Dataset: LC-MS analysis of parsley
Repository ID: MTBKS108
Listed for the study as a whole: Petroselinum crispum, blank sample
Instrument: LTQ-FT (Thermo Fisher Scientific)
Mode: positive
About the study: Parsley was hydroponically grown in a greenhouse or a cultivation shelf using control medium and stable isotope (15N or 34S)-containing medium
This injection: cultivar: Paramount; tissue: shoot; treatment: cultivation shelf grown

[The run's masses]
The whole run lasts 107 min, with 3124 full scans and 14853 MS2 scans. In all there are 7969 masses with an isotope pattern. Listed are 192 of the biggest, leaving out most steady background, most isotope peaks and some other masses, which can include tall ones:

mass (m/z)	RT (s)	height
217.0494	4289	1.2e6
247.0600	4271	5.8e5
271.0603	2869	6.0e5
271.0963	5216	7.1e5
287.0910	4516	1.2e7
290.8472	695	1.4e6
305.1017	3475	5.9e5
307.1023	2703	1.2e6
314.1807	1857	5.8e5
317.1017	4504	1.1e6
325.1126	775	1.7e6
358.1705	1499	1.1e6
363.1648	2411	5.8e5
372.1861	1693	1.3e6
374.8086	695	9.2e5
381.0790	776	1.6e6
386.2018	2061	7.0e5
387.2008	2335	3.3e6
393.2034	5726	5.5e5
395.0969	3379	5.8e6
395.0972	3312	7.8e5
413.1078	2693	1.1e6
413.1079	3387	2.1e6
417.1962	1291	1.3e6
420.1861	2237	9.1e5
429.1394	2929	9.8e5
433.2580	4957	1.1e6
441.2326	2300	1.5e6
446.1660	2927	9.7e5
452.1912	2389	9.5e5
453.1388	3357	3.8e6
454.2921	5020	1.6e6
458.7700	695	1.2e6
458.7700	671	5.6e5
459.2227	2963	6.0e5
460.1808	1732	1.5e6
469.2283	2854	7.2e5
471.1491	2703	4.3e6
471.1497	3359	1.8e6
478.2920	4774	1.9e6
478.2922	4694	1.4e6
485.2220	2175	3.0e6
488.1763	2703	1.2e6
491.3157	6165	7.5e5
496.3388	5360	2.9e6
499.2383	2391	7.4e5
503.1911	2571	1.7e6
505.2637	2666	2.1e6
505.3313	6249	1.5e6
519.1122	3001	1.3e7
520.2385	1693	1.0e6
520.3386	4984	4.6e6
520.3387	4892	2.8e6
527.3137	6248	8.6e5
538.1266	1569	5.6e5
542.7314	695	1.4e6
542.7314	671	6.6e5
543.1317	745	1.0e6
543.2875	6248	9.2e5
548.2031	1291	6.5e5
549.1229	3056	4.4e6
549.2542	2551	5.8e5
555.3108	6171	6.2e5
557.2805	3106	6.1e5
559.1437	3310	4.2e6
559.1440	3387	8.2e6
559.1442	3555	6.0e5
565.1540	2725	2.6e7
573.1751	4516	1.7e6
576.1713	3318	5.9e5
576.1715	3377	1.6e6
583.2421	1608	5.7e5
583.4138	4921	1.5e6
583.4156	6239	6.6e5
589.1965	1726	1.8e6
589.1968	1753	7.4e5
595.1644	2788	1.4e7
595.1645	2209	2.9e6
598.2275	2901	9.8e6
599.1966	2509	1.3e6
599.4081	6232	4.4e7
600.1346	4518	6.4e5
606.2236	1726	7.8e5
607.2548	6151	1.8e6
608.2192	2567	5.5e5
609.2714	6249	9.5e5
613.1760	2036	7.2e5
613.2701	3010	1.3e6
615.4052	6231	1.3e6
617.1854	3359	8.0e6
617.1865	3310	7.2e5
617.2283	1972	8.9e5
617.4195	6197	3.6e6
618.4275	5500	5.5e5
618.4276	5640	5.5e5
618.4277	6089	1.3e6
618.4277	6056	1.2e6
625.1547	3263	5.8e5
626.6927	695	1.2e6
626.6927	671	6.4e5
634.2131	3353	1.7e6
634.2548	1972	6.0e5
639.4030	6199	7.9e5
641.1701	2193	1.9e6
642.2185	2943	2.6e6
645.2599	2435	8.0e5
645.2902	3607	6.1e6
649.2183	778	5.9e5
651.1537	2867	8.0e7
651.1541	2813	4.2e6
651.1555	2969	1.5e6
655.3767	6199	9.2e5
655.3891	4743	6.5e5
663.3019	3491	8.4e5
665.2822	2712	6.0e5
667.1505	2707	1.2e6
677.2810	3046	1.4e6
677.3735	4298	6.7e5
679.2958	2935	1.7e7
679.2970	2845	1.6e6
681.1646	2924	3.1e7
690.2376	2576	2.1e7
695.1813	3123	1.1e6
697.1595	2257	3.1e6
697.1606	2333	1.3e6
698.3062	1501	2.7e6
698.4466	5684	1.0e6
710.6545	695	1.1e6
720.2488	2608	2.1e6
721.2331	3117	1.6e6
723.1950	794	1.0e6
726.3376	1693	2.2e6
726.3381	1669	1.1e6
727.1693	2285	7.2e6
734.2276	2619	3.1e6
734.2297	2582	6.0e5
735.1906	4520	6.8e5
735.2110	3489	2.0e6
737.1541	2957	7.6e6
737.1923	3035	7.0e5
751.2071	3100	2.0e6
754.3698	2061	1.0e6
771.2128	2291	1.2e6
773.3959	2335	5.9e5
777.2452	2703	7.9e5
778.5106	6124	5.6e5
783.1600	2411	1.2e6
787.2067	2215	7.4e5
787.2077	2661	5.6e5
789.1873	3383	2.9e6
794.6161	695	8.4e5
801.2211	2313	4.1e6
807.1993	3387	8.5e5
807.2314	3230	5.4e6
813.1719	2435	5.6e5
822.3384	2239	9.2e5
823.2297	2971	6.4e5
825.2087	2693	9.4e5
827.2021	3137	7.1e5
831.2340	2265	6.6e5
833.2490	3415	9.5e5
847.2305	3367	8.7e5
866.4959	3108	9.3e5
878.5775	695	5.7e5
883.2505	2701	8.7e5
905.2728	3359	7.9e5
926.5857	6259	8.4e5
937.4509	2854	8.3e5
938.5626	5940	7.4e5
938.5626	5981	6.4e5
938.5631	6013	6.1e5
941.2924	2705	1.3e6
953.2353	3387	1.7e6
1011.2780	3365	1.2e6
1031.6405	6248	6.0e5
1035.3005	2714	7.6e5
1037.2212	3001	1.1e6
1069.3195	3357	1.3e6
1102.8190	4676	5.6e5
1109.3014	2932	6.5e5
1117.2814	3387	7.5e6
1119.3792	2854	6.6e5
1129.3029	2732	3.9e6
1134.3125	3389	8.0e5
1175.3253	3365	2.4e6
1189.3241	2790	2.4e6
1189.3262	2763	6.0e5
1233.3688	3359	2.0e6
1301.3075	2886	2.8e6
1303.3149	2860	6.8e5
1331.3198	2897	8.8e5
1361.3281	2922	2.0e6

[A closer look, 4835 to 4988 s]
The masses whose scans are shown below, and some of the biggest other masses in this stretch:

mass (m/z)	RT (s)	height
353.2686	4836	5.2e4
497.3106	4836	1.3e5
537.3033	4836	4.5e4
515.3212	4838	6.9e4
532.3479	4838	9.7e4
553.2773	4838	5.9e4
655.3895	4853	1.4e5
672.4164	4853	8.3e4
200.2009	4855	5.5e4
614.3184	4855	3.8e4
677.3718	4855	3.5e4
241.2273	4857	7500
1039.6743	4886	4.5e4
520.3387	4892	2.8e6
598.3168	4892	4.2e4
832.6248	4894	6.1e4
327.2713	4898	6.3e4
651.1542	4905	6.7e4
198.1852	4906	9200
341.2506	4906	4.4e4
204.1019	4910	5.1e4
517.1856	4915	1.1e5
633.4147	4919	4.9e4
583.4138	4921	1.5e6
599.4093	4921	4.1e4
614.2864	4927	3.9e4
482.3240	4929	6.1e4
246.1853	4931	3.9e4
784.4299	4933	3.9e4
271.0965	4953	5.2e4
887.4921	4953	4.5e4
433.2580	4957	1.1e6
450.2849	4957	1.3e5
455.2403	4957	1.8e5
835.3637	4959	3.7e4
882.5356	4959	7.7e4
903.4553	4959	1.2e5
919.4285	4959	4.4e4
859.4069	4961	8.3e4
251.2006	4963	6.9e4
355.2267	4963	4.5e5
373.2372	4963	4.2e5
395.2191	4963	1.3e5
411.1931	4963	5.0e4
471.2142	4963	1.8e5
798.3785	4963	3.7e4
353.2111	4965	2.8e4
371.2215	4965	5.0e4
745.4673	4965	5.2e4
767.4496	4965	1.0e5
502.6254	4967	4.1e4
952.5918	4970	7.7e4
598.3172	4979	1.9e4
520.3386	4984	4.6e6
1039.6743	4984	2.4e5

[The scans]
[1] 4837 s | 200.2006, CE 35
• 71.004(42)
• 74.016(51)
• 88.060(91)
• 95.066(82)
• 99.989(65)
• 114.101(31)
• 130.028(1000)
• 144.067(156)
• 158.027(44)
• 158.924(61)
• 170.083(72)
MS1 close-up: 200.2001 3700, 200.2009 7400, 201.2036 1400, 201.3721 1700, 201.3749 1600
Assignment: Best ion formula, uncertain: C12H26NO+. A better scan would help confirm this. Much of the strong signal is not assigned to this ion.

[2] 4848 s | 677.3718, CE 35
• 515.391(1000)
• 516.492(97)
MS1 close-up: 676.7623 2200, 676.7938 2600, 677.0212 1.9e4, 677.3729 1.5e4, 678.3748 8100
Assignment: Tentative formulas, best first: C31H58NaO14+ 0.43. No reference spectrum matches. The spectrum may be mixed.

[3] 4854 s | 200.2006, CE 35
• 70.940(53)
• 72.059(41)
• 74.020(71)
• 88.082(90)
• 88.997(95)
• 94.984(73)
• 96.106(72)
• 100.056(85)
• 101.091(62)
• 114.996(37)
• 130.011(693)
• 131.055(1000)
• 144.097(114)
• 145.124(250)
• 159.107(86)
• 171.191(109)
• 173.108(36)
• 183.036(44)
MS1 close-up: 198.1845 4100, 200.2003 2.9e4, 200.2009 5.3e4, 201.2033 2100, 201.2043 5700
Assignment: Best ion formula, uncertain: C12H26NO+. Much of the strong signal is not assigned to this ion.

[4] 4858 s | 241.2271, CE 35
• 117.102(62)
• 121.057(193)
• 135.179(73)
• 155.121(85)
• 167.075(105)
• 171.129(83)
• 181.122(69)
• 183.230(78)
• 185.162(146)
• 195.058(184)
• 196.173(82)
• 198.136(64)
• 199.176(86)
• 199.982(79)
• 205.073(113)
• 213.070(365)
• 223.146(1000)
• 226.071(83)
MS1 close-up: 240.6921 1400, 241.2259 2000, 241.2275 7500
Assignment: Best ion formula, uncertain: C14H29N2O+. Another ion of the same compound would help confirm this. Much of the strong signal is not assigned to this ion.

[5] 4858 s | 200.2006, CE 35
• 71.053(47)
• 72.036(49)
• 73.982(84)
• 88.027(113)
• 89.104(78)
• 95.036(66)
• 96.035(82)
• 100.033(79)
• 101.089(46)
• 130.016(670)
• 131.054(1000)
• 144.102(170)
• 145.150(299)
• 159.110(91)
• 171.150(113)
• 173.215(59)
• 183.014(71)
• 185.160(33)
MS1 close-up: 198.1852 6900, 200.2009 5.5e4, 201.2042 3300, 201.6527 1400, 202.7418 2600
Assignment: Best ion formula, uncertain: C12H26NO+. Much of the strong signal is not assigned to this ion.

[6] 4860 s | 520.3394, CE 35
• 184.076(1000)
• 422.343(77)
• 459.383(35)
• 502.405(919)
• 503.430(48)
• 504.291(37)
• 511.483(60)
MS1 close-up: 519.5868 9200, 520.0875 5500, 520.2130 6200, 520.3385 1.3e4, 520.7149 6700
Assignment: A weak lead: LPC 18:2, C26H50NO7P, [M+H]+. (p = 0.57) The spectrum may be mixed.
Annotated peaks: 184.076 C12H10NO+

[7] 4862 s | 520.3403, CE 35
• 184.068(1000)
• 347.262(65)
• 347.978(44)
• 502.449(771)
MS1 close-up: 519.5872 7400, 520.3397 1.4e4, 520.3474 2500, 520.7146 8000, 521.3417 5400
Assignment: Best ion formula, uncertain: C26H51NO7P+. Much of the strong signal is not assigned to this ion. The spectrum may be mixed.

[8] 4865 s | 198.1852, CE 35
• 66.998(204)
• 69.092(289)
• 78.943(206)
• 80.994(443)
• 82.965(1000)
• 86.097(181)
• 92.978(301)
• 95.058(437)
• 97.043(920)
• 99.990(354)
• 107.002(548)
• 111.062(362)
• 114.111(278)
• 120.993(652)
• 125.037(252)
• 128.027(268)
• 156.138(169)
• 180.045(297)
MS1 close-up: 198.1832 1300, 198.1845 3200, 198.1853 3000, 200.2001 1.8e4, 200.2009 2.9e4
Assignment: Best ion formula, uncertain: C12H24NO+. Much of the strong signal is not assigned to this ion. The spectrum may be mixed.

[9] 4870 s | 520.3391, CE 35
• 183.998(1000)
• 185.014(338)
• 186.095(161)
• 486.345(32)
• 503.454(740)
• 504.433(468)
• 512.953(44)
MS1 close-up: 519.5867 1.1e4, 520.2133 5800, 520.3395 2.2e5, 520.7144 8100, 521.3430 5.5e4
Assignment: Best ion formula, uncertain: C26H51NO7P+. A better scan would help confirm this. Much of the strong signal is not assigned to this ion.

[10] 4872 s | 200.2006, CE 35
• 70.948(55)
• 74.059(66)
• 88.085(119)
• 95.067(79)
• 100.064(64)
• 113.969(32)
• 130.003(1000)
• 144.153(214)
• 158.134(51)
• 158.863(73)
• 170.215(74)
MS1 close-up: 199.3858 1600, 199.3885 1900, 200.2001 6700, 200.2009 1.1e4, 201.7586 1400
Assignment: Best ion formula, uncertain: C12H26NO+. Much of the strong signal is not assigned to this ion.

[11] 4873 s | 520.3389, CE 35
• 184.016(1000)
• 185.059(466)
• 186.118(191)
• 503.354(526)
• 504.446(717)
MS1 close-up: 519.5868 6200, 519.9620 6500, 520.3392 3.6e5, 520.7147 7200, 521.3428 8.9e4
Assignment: Best ion formula, uncertain: C26H51NO7P+. A better scan would help confirm this.

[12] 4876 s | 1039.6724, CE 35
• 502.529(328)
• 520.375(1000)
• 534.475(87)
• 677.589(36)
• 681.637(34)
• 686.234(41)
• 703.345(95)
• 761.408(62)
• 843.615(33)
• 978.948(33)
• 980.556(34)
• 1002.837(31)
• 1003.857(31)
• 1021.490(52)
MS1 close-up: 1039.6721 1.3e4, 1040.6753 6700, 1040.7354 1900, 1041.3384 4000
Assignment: Best ion formula, uncertain: C52H101N2O14P2+. Another ion of the same compound would help confirm this. Much of the strong signal is not assigned to this ion.

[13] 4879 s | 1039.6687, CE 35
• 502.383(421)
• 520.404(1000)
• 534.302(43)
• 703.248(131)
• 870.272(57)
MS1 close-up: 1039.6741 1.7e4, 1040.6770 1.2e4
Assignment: Best ion formula, uncertain: C52H101N2O14P2+. Another ion of the same compound would help confirm this. Much of the strong signal is not assigned to this ion.

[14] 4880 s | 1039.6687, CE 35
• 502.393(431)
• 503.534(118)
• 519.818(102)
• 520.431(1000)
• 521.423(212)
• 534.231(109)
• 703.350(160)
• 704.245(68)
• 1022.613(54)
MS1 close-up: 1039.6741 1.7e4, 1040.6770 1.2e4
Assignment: Best ion formula, uncertain: C52H101N2O14P2+. Another ion of the same compound would help confirm this. Much of the strong signal is not assigned to this ion.

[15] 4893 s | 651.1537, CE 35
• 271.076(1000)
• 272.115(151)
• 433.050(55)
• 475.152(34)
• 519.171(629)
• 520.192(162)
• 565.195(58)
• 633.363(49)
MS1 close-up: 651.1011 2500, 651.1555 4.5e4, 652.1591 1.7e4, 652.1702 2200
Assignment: Tentative formulas, best first: C37H26F3N2O4S+ 0.28. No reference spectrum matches.

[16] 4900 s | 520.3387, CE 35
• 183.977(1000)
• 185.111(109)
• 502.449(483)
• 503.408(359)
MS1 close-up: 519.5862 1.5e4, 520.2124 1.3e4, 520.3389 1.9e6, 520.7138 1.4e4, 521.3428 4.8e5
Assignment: Best ion formula, uncertain: C26H51NO7P+. A better scan would help confirm this. (p = 0.80)

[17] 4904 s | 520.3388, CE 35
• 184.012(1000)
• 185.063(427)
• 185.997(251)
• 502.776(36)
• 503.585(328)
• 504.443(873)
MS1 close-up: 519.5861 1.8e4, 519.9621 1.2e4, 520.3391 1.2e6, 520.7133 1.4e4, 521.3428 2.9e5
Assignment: Best ion formula, uncertain: C26H51NO7P+. A better scan would help confirm this. Much of the strong signal is not assigned to this ion.

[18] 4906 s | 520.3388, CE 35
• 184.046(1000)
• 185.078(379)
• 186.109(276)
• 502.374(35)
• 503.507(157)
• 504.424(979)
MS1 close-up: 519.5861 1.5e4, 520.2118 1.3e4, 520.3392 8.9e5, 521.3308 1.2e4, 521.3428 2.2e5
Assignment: Best ion formula, uncertain: C26H51NO7P+. A better scan would help confirm this. Much of the strong signal is not assigned to this ion.

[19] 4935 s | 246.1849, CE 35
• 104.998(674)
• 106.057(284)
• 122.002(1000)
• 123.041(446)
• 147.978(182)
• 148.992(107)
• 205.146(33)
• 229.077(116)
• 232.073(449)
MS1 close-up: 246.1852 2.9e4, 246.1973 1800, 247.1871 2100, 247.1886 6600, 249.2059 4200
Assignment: Best ion formula, uncertain: C16H24NO+. Much of the strong signal is not assigned to this ion.

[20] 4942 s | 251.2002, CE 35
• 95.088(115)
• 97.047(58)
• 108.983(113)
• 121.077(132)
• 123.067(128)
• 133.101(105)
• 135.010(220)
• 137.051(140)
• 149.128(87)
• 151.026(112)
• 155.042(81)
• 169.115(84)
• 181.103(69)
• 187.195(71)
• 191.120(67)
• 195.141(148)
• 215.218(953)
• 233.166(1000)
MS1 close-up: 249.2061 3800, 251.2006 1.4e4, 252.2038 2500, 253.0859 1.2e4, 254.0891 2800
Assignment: Small ions: 133.101 C10H13+. Formula: undetermined. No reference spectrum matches.

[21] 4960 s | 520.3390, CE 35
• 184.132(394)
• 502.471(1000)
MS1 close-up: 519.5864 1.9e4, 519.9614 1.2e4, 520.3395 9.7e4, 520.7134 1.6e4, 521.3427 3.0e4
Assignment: Best ion formula, uncertain: C26H51NO7P+. A better scan would help confirm this. Much of the strong signal is not assigned to this ion.

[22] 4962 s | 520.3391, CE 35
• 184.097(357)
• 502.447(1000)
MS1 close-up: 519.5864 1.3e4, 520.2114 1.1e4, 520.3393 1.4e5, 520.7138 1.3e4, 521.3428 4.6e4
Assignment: Best ion formula, uncertain: C26H51NO7P+. Much of the strong signal is not assigned to this ion.

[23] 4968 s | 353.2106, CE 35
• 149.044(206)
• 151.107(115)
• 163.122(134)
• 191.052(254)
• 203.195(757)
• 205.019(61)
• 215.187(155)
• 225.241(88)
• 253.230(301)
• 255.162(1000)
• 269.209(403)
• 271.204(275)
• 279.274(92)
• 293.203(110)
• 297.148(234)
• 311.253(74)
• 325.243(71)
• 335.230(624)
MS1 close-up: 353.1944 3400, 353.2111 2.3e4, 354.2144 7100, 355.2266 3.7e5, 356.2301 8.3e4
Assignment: Neutral losses: C4H8 to 297.148. Small ions: 151.107 C5H15N2O3+. Formula: undetermined. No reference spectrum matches.

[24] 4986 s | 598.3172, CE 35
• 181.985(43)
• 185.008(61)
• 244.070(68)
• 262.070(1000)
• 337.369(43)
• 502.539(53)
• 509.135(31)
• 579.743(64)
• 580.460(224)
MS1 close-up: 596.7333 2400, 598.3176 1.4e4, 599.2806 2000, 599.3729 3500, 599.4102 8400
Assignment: Tentative formulas, best first: C29H50N3O6P2+ 0.13. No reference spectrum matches.

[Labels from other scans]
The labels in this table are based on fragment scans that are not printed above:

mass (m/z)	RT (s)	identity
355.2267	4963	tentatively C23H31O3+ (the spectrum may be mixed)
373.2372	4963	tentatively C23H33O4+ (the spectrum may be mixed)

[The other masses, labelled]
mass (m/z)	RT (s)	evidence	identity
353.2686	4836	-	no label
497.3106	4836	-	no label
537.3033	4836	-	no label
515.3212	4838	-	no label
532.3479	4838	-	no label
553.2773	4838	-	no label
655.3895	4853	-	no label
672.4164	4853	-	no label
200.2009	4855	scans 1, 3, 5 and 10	tentatively C12H26NO+ (the spectrum may be mixed)
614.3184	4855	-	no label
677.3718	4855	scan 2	no label
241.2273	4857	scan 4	tentatively C14H29N2O+ (the spectrum may be mixed)
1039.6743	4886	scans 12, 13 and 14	tentatively C52H101N2O14P2+ (the spectrum may be mixed)
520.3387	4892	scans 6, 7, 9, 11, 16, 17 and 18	tentatively LPC 18:2, C26H50NO7P [M+H]+ (the spectrum may be mixed)
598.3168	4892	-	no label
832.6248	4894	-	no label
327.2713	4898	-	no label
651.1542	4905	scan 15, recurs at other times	no label (perhaps background, or a peak's tail)
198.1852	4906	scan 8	tentatively C12H24NO+ (the spectrum may be mixed)
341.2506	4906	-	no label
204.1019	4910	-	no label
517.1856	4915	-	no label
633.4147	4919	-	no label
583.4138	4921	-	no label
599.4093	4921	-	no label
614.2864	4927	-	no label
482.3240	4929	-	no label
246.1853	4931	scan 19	tentatively C16H24NO+ (the spectrum may be mixed)
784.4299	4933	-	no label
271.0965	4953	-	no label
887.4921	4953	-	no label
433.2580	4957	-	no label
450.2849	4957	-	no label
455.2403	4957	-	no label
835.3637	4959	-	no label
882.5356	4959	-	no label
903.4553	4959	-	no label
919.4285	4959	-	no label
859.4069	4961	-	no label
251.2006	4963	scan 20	no label
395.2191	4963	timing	probably [M+Na]+ of the molecule that gives 373.2372 (tentatively C23H32O4)
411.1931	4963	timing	probably [M+K]+ of the molecule that gives 373.2372 (tentatively C23H32O4)
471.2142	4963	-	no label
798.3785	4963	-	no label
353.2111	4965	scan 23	no label
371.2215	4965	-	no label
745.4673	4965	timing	probably [2M+H]+ of the molecule that gives 373.2372 (tentatively C23H32O4)
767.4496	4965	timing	probably [2M+Na]+ of the molecule that gives 373.2372 (tentatively C23H32O4)
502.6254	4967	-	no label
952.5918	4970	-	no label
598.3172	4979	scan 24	no label
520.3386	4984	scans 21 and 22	tentatively C26H51NO7P+ (the spectrum may be mixed)
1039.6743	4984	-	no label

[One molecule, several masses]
- At 4963 s, 5 masses probably come from one molecule, C23H32O4: 373.2372 [M+H]+, 395.2191 [M+Na]+, 411.1931 [M+K]+, 745.4673 [2M+H]+ and 767.4496 [2M+Na]+.